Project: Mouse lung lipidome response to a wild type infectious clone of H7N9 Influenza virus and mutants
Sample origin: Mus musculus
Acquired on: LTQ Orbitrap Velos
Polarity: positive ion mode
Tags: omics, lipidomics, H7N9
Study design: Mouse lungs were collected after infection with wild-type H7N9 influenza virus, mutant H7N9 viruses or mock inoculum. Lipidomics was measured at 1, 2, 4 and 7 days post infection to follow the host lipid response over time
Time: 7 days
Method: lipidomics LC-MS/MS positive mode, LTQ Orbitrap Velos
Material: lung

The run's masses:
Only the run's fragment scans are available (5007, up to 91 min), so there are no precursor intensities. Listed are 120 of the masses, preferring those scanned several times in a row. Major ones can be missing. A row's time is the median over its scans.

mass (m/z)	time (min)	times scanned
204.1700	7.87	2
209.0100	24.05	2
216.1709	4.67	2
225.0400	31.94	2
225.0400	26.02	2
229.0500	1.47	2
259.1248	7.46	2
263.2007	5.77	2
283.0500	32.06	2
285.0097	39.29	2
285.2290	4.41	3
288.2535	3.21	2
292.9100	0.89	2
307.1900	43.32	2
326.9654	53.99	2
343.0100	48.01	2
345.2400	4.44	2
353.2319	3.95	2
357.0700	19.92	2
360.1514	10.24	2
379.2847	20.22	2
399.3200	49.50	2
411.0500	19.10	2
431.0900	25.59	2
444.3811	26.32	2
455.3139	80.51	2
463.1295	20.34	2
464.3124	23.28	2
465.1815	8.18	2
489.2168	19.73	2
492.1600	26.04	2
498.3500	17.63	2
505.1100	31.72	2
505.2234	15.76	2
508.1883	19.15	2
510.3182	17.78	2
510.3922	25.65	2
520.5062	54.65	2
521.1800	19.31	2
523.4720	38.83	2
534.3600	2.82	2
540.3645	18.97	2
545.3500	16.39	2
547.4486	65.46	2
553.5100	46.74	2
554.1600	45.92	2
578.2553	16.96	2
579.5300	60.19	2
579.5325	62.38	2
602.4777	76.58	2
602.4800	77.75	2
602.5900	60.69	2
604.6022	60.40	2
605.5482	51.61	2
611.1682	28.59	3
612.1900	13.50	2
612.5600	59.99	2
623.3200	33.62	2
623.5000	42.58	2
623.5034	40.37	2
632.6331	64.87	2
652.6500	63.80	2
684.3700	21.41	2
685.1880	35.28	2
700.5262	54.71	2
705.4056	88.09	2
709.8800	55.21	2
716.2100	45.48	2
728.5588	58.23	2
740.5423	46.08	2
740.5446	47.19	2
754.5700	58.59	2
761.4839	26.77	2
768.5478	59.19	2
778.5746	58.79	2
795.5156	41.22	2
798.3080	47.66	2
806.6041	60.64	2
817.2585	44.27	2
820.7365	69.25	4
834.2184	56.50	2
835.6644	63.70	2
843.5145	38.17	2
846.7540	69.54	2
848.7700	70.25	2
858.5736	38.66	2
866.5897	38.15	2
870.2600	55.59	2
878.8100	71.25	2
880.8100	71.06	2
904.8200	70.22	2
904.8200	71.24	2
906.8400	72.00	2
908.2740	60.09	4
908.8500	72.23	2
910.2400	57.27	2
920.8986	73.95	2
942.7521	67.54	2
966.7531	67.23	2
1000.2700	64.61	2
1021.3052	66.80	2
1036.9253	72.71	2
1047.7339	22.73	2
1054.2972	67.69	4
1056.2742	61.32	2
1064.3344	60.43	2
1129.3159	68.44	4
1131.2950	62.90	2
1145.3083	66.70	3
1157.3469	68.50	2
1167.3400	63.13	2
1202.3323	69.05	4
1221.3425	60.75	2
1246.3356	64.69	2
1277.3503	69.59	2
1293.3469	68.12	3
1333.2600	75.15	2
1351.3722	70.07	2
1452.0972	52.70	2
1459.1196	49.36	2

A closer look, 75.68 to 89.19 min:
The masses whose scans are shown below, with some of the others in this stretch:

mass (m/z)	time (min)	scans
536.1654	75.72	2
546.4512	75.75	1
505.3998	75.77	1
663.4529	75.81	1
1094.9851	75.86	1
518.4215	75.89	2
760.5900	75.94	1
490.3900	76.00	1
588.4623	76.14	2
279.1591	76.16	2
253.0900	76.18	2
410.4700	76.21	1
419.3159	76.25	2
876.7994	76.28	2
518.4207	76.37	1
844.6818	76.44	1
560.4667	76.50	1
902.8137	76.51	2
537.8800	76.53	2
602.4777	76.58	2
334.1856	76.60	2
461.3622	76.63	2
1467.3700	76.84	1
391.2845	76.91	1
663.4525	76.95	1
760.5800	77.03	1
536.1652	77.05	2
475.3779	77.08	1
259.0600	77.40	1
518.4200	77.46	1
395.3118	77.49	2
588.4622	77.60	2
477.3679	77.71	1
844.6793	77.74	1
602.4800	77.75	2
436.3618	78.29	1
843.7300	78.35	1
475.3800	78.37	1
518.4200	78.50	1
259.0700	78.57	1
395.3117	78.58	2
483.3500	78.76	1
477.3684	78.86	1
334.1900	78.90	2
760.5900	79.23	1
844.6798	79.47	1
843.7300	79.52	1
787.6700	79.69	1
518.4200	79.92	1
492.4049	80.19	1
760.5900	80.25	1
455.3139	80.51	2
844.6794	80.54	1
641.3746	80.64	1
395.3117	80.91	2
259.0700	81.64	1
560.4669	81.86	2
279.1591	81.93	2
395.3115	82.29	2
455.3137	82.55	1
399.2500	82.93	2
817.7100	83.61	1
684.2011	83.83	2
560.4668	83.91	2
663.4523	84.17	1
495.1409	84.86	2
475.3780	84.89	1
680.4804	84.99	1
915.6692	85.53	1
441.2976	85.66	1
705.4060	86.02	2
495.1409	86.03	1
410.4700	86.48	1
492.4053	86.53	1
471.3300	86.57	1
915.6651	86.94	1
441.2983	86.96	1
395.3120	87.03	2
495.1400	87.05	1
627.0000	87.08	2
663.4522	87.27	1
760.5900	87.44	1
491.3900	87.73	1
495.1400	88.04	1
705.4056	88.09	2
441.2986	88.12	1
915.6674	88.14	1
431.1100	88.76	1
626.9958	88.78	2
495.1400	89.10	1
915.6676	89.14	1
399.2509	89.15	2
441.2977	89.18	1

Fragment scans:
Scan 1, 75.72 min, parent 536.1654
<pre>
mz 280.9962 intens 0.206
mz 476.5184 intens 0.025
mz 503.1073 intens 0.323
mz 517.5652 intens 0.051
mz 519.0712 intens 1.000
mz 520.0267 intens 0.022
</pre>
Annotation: Reads as siloxane background ion. This scan alone may not settle the call.

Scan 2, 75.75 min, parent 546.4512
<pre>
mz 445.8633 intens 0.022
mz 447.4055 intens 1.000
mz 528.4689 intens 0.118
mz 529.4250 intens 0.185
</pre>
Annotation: Ranked ion formulas (unconfirmed): C34H60NO4+, score 0.85. If right, neutral C34H56O4, [M+NH4]+. Losses from the precursor: NH3 to 529.4250.

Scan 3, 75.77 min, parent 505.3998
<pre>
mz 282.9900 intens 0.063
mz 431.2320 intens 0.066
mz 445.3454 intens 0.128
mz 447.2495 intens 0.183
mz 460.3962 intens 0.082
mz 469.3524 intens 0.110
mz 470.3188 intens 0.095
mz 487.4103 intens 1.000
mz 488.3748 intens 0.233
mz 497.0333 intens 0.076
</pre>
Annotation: Tentative composition C30H53N2O4+. This scan alone may not settle the call.

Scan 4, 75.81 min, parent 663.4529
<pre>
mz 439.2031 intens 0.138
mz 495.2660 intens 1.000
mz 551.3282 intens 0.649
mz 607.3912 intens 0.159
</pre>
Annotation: [M+H]+ of C42H63O4P, probably Tris(2,4-di-tert-butylphenyl)phosphate, CC(C)(C)c1ccc(OP(=O)(Oc2ccc(C(C)(C)C)cc2C(C)(C)C)Oc2ccc(C(C)(C)C)cc2C(C)(C)C)c(C(C)(C)C)c1.
Structure candidates for C42H63O4P [M+H]+, most likely first: Tris(2,4-di-tert-butylphenyl)phosphate, CC(C)(C)c1ccc(OP(=O)(Oc2ccc(C(C)(C)C)cc2C(C)(C)C)Oc2ccc(C(C)(C)C)cc2C(C)(C)C)c(C(C)(C)C)c1 (0.80); tris(3,5-ditert-butylphenyl) phosphate, CC(C)(C)c1cc(OP(=O)(Oc2cc(C(C)(C)C)cc(C(C)(C)C)c2)Oc2cc(C(C)(C)C)cc(C(C)(C)C)c2)cc(C(C)(C)C)c1 (0.04); not listed (0.16)
Peak formulas, by exact mass: 439.2031 = C26H32O4P+; 495.2660 = C30H40O4P+ (loss of C12H24); 551.3282 = C34H48O4P+ (loss of C8H16); 607.3912 = C38H56O4P+ (loss of C4H8)

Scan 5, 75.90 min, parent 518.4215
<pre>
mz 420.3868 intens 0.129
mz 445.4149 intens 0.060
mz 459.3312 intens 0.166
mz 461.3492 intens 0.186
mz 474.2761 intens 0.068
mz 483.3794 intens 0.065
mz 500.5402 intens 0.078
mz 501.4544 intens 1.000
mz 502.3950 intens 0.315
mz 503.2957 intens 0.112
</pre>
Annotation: Tentative composition C32H56NO4+. This scan alone may not settle the call. Some main peaks are unassigned, so the spectrum may be mixed.

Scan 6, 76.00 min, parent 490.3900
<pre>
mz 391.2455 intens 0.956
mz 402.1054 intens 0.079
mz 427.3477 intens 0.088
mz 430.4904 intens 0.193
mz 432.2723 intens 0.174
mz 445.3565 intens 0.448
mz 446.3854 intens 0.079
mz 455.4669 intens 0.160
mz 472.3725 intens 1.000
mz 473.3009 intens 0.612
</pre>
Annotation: Tentative composition C30H52NO4+.

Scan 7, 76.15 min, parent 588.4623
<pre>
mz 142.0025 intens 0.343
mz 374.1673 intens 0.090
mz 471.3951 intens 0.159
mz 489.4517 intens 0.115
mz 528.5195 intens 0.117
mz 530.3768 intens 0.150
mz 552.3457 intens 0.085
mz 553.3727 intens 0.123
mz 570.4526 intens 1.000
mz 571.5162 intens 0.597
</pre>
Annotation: Tentative composition C36H62NO5+.

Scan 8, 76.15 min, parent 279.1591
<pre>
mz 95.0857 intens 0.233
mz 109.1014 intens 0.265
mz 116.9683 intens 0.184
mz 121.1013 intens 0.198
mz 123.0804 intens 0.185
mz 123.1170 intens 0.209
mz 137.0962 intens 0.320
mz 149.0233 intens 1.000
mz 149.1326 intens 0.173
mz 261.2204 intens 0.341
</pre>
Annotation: C16H23O4+; most likely C16H22O4 as [M+H]+. No structure assigned.
Structure candidates for C16H22O4 [M+H]+, most likely first: Dibutyl phthalate, CCCCOC(=O)c1ccccc1C(=O)OCCCC (0.12); not listed (0.88)
Peak formulas, by exact mass: 95.0857 = C7H11+ (loss of C9H12O4); 109.1014 = C8H13+ (loss of C8H10O4); 121.1013 = C9H13+ (loss of C7H10O4); 123.0804 = C8H11O+ (loss of C8H12O3); 123.1170 = C9H15+ (loss of C7H8O4); 137.0962 = C9H13O+ (loss of C7H10O3); 149.0233 = C8H5O3+ (loss of C8H18O); 149.1326 = C11H17+ (loss of C5H6O4)

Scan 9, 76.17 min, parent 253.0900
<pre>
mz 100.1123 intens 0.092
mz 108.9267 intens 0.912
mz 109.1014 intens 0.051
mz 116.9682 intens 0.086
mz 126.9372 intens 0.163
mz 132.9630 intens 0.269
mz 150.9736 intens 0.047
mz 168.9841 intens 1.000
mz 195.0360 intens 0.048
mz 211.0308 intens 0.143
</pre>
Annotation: Low-mass fragments fit 109.1014 C8H13+.

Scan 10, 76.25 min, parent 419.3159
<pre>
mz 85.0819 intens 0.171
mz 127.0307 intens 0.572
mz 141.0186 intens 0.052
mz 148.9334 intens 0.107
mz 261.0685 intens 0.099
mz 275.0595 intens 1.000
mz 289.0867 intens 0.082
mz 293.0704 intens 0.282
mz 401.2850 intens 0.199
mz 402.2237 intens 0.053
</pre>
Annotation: Ion formula C26H43O4+; adduct and structure open. This scan alone may not settle the call. Some main peaks are unassigned, so the spectrum may be mixed.

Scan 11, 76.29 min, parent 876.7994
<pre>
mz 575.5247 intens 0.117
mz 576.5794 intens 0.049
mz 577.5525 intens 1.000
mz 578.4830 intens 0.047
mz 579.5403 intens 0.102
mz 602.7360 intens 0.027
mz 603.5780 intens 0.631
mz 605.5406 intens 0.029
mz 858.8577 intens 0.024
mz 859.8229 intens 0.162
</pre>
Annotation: Ion formula C55H106NO6+; adduct and structure open. This scan alone may not settle the call.

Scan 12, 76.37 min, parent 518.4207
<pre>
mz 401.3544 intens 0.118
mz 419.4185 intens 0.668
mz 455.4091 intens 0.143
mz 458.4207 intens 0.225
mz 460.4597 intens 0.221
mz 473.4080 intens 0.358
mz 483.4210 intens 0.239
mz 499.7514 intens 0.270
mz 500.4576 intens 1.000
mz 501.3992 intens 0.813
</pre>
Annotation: Tentative composition C32H56NO4+.

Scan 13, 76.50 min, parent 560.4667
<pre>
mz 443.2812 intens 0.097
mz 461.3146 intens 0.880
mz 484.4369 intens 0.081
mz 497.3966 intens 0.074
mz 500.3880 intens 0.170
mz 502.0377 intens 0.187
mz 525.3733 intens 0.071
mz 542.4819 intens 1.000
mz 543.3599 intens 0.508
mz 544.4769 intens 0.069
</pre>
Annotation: Tentative composition C35H62NO4+. This scan alone may not settle the call. Some main peaks are unassigned, so the spectrum may be mixed.

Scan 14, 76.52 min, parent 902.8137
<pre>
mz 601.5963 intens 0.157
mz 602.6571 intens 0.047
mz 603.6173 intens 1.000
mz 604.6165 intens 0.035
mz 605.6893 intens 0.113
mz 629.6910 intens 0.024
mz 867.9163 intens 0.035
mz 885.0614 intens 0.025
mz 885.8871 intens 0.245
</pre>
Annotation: Ion formula C57H108NO6+; adduct and structure open. This scan alone may not settle the call.

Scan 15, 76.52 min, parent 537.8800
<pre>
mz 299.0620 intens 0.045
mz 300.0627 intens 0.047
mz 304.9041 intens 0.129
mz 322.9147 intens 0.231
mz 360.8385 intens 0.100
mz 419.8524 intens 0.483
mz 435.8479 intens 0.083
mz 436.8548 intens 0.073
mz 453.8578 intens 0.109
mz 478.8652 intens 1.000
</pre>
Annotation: Reads as inorganic or metal-containing ion.

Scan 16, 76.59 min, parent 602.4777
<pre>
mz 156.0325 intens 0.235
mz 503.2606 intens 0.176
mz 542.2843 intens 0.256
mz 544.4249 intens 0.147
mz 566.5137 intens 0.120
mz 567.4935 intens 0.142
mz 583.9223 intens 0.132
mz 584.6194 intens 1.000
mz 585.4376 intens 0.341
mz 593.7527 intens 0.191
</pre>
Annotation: Tentative composition C37H64NO5+. This scan alone may not settle the call. Some main peaks are unassigned, so the spectrum may be mixed.

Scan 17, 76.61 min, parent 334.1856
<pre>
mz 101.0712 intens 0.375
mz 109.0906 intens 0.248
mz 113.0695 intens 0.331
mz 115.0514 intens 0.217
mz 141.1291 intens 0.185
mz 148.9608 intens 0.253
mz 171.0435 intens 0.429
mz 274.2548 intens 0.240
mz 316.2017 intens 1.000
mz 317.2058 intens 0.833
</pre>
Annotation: Low-mass fragments fit 101.0712 C4H9N2O+.

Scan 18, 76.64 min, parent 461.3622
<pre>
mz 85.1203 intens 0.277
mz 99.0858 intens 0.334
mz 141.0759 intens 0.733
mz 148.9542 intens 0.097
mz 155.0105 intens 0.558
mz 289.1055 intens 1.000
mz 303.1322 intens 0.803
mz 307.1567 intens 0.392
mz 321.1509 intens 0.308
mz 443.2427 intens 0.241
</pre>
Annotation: Ion formula C29H49O4+; adduct and structure open. This scan alone may not settle the call. Some main peaks are unassigned, so the spectrum may be mixed.

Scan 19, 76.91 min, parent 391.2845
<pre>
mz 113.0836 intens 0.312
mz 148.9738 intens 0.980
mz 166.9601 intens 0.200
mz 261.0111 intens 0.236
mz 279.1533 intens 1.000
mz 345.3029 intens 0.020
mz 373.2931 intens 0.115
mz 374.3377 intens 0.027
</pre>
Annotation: Tentative composition C24H39O4+. This scan alone may not settle the call. Some main peaks are unassigned, so the spectrum may be mixed.

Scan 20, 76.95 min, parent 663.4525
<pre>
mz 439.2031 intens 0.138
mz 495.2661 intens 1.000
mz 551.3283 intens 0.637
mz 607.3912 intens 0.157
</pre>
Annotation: [M+H]+ of C42H63O4P, probably Tris(2,4-di-tert-butylphenyl)phosphate, CC(C)(C)c1ccc(OP(=O)(Oc2ccc(C(C)(C)C)cc2C(C)(C)C)Oc2ccc(C(C)(C)C)cc2C(C)(C)C)c(C(C)(C)C)c1.
Structure candidates for C42H63O4P [M+H]+, most likely first: Tris(2,4-di-tert-butylphenyl)phosphate, CC(C)(C)c1ccc(OP(=O)(Oc2ccc(C(C)(C)C)cc2C(C)(C)C)Oc2ccc(C(C)(C)C)cc2C(C)(C)C)c(C(C)(C)C)c1 (0.80); tris(3,5-ditert-butylphenyl) phosphate, CC(C)(C)c1cc(OP(=O)(Oc2cc(C(C)(C)C)cc(C(C)(C)C)c2)Oc2cc(C(C)(C)C)cc(C(C)(C)C)c2)cc(C(C)(C)C)c1 (0.04); not listed (0.16)
Peak formulas, by exact mass: 439.2031 = C26H32O4P+; 495.2661 = C30H40O4P+ (loss of C12H24); 551.3283 = C34H48O4P+ (loss of C8H16); 607.3912 = C38H56O4P+ (loss of C4H8)

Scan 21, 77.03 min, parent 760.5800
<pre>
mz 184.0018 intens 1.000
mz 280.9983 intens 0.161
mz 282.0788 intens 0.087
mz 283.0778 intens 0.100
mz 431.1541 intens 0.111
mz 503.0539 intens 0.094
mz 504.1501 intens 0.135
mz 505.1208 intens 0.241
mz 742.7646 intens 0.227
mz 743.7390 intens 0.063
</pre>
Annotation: Tentative composition C42H83NO8P+. This scan alone may not settle the call.

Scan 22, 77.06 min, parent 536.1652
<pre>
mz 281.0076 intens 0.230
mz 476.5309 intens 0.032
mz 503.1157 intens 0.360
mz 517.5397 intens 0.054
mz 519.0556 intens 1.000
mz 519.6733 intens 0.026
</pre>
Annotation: Reads as siloxane background ion. This scan alone may not settle the call.

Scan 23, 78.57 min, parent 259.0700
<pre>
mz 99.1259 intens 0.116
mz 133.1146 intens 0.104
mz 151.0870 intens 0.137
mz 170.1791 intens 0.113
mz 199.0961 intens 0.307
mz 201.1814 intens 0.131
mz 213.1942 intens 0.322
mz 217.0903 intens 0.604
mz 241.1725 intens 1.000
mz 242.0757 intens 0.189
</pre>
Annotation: Low-mass fragments fit 151.0870 C8H11N2O+.

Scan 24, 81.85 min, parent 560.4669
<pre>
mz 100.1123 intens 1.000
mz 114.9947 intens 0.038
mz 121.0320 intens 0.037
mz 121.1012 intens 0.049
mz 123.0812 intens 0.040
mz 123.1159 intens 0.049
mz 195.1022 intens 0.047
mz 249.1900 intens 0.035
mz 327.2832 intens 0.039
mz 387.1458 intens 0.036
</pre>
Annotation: Ion formula C35H62NO4+; adduct and structure open.
Peak formulas, by exact mass: 100.1123 = C6H14N+; 121.1012 = C9H13+; 195.1022 = C11H15O3+

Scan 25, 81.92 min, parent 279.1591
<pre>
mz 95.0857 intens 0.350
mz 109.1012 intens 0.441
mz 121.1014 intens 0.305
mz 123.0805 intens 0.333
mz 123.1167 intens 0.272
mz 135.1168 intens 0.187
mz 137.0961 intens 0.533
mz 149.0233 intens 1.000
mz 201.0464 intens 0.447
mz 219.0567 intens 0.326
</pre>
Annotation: C16H23O4+; most likely C16H22O4 as [M+H]+. No structure assigned.
Structure candidates for C16H22O4 [M+H]+, most likely first: Dibutyl phthalate, CCCCOC(=O)c1ccccc1C(=O)OCCCC (0.20); Diisobutyl phthalate, CC(C)COC(=O)c1ccccc1C(=O)OCC(C)C (0.06); MEHP, CCCCC(CC)COC(=O)c1ccccc1C(=O)O (0.03); not listed (0.71)
Peak formulas, by exact mass: 95.0857 = C7H11+ (loss of C9H12O4); 109.1012 = C8H13+ (loss of C8H10O4); 121.1014 = C9H13+ (loss of C7H10O4); 123.0805 = C8H11O+ (loss of C8H12O3); 123.1167 = C9H15+ (loss of C7H8O4); 135.1168 = C10H15+ (loss of C6H8O4); 137.0961 = C9H13O+ (loss of C7H10O3); 149.0233 = C8H5O3+ (loss of C8H18O)

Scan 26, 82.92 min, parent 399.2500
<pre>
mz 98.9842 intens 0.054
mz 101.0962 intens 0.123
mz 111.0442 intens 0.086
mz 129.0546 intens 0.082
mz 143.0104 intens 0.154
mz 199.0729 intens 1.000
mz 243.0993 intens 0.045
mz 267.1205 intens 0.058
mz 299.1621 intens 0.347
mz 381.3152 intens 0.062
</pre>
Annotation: Level 3: C18H39O7P | [M+H]+ | Tri(butoxyethyl)phosphate or isomer | CCCCOCCOP(=O)(OCCOCCCC)OCCOCCCC.
Peak formulas, by exact mass: 98.9842 = H4O4P+; 101.0962 = C6H13O+; 143.0104 = C2H8O5P+; 199.0729 = C6H16O5P+; 243.0993 = C8H20O6P+ (loss of C10H20O); 299.1621 = C12H28O6P+ (loss of C6H12O)

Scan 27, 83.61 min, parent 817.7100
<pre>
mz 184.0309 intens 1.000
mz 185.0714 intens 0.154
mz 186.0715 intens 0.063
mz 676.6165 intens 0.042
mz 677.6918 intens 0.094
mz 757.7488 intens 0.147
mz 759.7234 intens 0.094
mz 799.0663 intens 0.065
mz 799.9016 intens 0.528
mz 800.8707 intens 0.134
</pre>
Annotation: Tentative composition C47H96N2O6P+. What was isolated is the M+2 isotope of that ion.

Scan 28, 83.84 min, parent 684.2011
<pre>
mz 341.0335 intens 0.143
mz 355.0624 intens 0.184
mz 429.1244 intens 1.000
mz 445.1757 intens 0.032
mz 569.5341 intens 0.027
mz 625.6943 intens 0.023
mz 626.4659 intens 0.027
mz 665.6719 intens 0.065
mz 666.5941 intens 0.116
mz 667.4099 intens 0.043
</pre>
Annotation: Reads as siloxane background ion. This scan alone may not settle the call.

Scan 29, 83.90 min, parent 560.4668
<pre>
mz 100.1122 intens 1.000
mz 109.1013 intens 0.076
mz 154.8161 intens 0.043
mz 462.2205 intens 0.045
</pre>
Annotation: Ion formula C35H62NO4+; adduct and structure open.
Peak formulas, by exact mass: 100.1122 = C6H14N+; 109.1013 = C8H13+

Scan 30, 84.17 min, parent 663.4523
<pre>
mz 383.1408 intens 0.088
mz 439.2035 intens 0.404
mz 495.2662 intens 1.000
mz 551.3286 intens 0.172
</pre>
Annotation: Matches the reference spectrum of Tris(2,4-di-tert-butylphenyl)phosphate. Formula C42H63O4P, ion [M+H]+, structure CC(C)(C)c1ccc(OP(=O)(Oc2ccc(C(C)(C)C)cc2C(C)(C)C)Oc2ccc(C(C)(C)C)cc2C(C)(C)C)c(C(C)(C)C)c1.
Peak formulas, by exact mass: 383.1408 = C22H24O4P+; 439.2035 = C26H32O4P+; 495.2662 = C30H40O4P+ (loss of C12H24); 551.3286 = C34H48O4P+ (loss of C8H16)

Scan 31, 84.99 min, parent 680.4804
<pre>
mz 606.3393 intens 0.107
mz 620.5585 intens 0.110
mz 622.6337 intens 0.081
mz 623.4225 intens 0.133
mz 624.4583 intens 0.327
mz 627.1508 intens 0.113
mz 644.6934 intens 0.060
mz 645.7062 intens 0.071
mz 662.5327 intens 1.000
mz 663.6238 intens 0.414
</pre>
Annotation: Tentative composition C42H67NO4P+. This ion alone may not settle the call. Some main peaks are unassigned, so the spectrum may be mixed.

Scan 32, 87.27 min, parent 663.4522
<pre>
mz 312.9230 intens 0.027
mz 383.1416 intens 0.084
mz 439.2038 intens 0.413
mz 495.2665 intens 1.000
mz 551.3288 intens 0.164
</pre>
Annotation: Level 2: Tris(2,4-di-tert-butylphenyl)phosphate | C42H63O4P | [M+H]+ | CC(C)(C)c1ccc(OP(=O)(Oc2ccc(C(C)(C)C)cc2C(C)(C)C)Oc2ccc(C(C)(C)C)cc2C(C)(C)C)c(C(C)(C)C)c1.
Peak formulas, by exact mass: 383.1416 = C22H24O4P+; 439.2038 = C26H32O4P+; 495.2665 = C30H40O4P+ (loss of C12H24); 551.3288 = C34H48O4P+ (loss of C8H16)

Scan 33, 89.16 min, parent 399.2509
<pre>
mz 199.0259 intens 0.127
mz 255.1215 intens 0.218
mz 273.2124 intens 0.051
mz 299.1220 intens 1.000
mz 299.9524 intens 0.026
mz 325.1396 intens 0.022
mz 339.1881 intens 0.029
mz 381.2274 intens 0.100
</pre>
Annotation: Ion formula C18H40O7P+; adduct and structure open. This scan alone may not settle the call. Some main peaks are unassigned, so the spectrum may be mixed.

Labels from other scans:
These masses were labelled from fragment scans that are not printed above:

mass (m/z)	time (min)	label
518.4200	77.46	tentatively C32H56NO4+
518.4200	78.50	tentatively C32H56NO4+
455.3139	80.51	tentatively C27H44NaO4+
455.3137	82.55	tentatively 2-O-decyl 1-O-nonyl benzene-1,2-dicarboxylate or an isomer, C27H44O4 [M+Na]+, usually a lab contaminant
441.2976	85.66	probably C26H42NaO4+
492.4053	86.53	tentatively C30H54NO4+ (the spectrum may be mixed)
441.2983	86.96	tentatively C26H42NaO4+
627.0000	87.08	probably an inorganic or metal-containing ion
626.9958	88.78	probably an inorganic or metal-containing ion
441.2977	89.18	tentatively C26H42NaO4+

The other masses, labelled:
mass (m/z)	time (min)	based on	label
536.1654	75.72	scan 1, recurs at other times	probably a siloxane background ion (perhaps background, or a peak's tail)
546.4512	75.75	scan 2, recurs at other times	no label (perhaps background, or a peak's tail)
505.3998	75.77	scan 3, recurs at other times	tentatively C30H53N2O4+ (perhaps background, or a peak's tail)
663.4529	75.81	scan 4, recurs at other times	likely Tris(2,4-di-tert-butylphenyl)phosphate, C42H63O4P [M+H]+, usually a lab contaminant (perhaps background, or a peak's tail)
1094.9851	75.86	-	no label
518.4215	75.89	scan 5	tentatively C32H56NO4+ (the spectrum may be mixed)
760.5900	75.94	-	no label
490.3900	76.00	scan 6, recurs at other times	tentatively C30H52NO4+ (perhaps background, or a peak's tail)
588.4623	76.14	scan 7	tentatively C36H62NO5+
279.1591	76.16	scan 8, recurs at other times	probably C16H22O4 [M+H]+ (perhaps background, or a peak's tail)
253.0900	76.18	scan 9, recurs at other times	no label (perhaps background, or a peak's tail)
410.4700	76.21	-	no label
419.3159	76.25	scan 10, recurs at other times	probably C26H43O4+ (the spectrum may be mixed) (perhaps background, or a peak's tail)
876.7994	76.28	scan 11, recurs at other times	probably C55H106NO6+ (perhaps background, or a peak's tail)
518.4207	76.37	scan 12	tentatively C32H56NO4+
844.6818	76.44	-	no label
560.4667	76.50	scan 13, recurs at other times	tentatively C35H62NO4+ (the spectrum may be mixed) (perhaps background, or a peak's tail)
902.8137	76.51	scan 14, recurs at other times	probably C57H108NO6+ (perhaps background, or a peak's tail)
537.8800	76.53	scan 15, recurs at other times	probably an inorganic or metal-containing ion (perhaps background, or a peak's tail)
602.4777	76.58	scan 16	tentatively C37H64NO5+ (the spectrum may be mixed)
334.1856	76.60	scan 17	no label
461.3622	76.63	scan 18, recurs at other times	probably C29H49O4+ (the spectrum may be mixed) (perhaps background, or a peak's tail)
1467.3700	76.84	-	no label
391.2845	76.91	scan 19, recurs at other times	tentatively C24H39O4+ (the spectrum may be mixed) (perhaps background, or a peak's tail)
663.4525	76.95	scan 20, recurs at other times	likely Tris(2,4-di-tert-butylphenyl)phosphate, C42H63O4P [M+H]+, usually a lab contaminant (perhaps background, or a peak's tail)
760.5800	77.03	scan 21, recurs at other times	tentatively C42H83NO8P+ (perhaps background, or a peak's tail)
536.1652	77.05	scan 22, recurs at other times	probably a siloxane background ion (perhaps background, or a peak's tail)
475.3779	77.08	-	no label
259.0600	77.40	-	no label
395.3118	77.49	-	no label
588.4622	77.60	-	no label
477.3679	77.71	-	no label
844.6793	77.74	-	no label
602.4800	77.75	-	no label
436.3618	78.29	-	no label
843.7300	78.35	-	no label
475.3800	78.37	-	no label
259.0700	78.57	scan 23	no label
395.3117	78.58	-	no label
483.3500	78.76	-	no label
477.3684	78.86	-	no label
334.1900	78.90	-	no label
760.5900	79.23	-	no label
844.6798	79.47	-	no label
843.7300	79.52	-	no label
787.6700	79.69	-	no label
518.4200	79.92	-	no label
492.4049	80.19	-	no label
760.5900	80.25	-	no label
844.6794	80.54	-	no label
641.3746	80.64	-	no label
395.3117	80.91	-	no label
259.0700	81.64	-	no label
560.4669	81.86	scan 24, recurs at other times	C35H62NO4+ (perhaps background, or a peak's tail)
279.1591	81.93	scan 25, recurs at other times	probably C16H22O4 [M+H]+ (perhaps background, or a peak's tail)
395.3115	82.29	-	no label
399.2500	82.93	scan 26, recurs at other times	tentatively Tri(butoxyethyl)phosphate or an isomer, C18H39O7P [M+H]+, usually a lab contaminant (perhaps background, or a peak's tail)
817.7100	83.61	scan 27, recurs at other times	perhaps an isotope peak of C47H96N2O6P+ (perhaps background, or a peak's tail)
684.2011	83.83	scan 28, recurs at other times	probably a siloxane background ion (perhaps background, or a peak's tail)
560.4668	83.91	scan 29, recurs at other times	C35H62NO4+ (perhaps background, or a peak's tail)
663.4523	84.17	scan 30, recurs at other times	putatively Tris(2,4-di-tert-butylphenyl)phosphate, C42H63O4P [M+H]+, usually a lab contaminant (perhaps background, or a peak's tail)
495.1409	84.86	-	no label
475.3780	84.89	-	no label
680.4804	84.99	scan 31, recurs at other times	tentatively C42H67NO4P+ (the spectrum may be mixed) (perhaps background, or a peak's tail)
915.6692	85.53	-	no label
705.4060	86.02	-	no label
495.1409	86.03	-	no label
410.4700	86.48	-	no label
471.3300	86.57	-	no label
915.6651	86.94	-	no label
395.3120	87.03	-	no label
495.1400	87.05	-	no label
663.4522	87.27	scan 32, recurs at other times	putatively Tris(2,4-di-tert-butylphenyl)phosphate, C42H63O4P [M+H]+, usually a lab contaminant (perhaps background, or a peak's tail)
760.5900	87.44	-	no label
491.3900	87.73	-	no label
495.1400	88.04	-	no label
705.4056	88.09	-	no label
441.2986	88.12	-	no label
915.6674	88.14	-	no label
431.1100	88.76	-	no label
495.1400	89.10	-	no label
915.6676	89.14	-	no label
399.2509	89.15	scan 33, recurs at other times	probably C18H40O7P+ (the spectrum may be mixed) (perhaps background, or a peak's tail)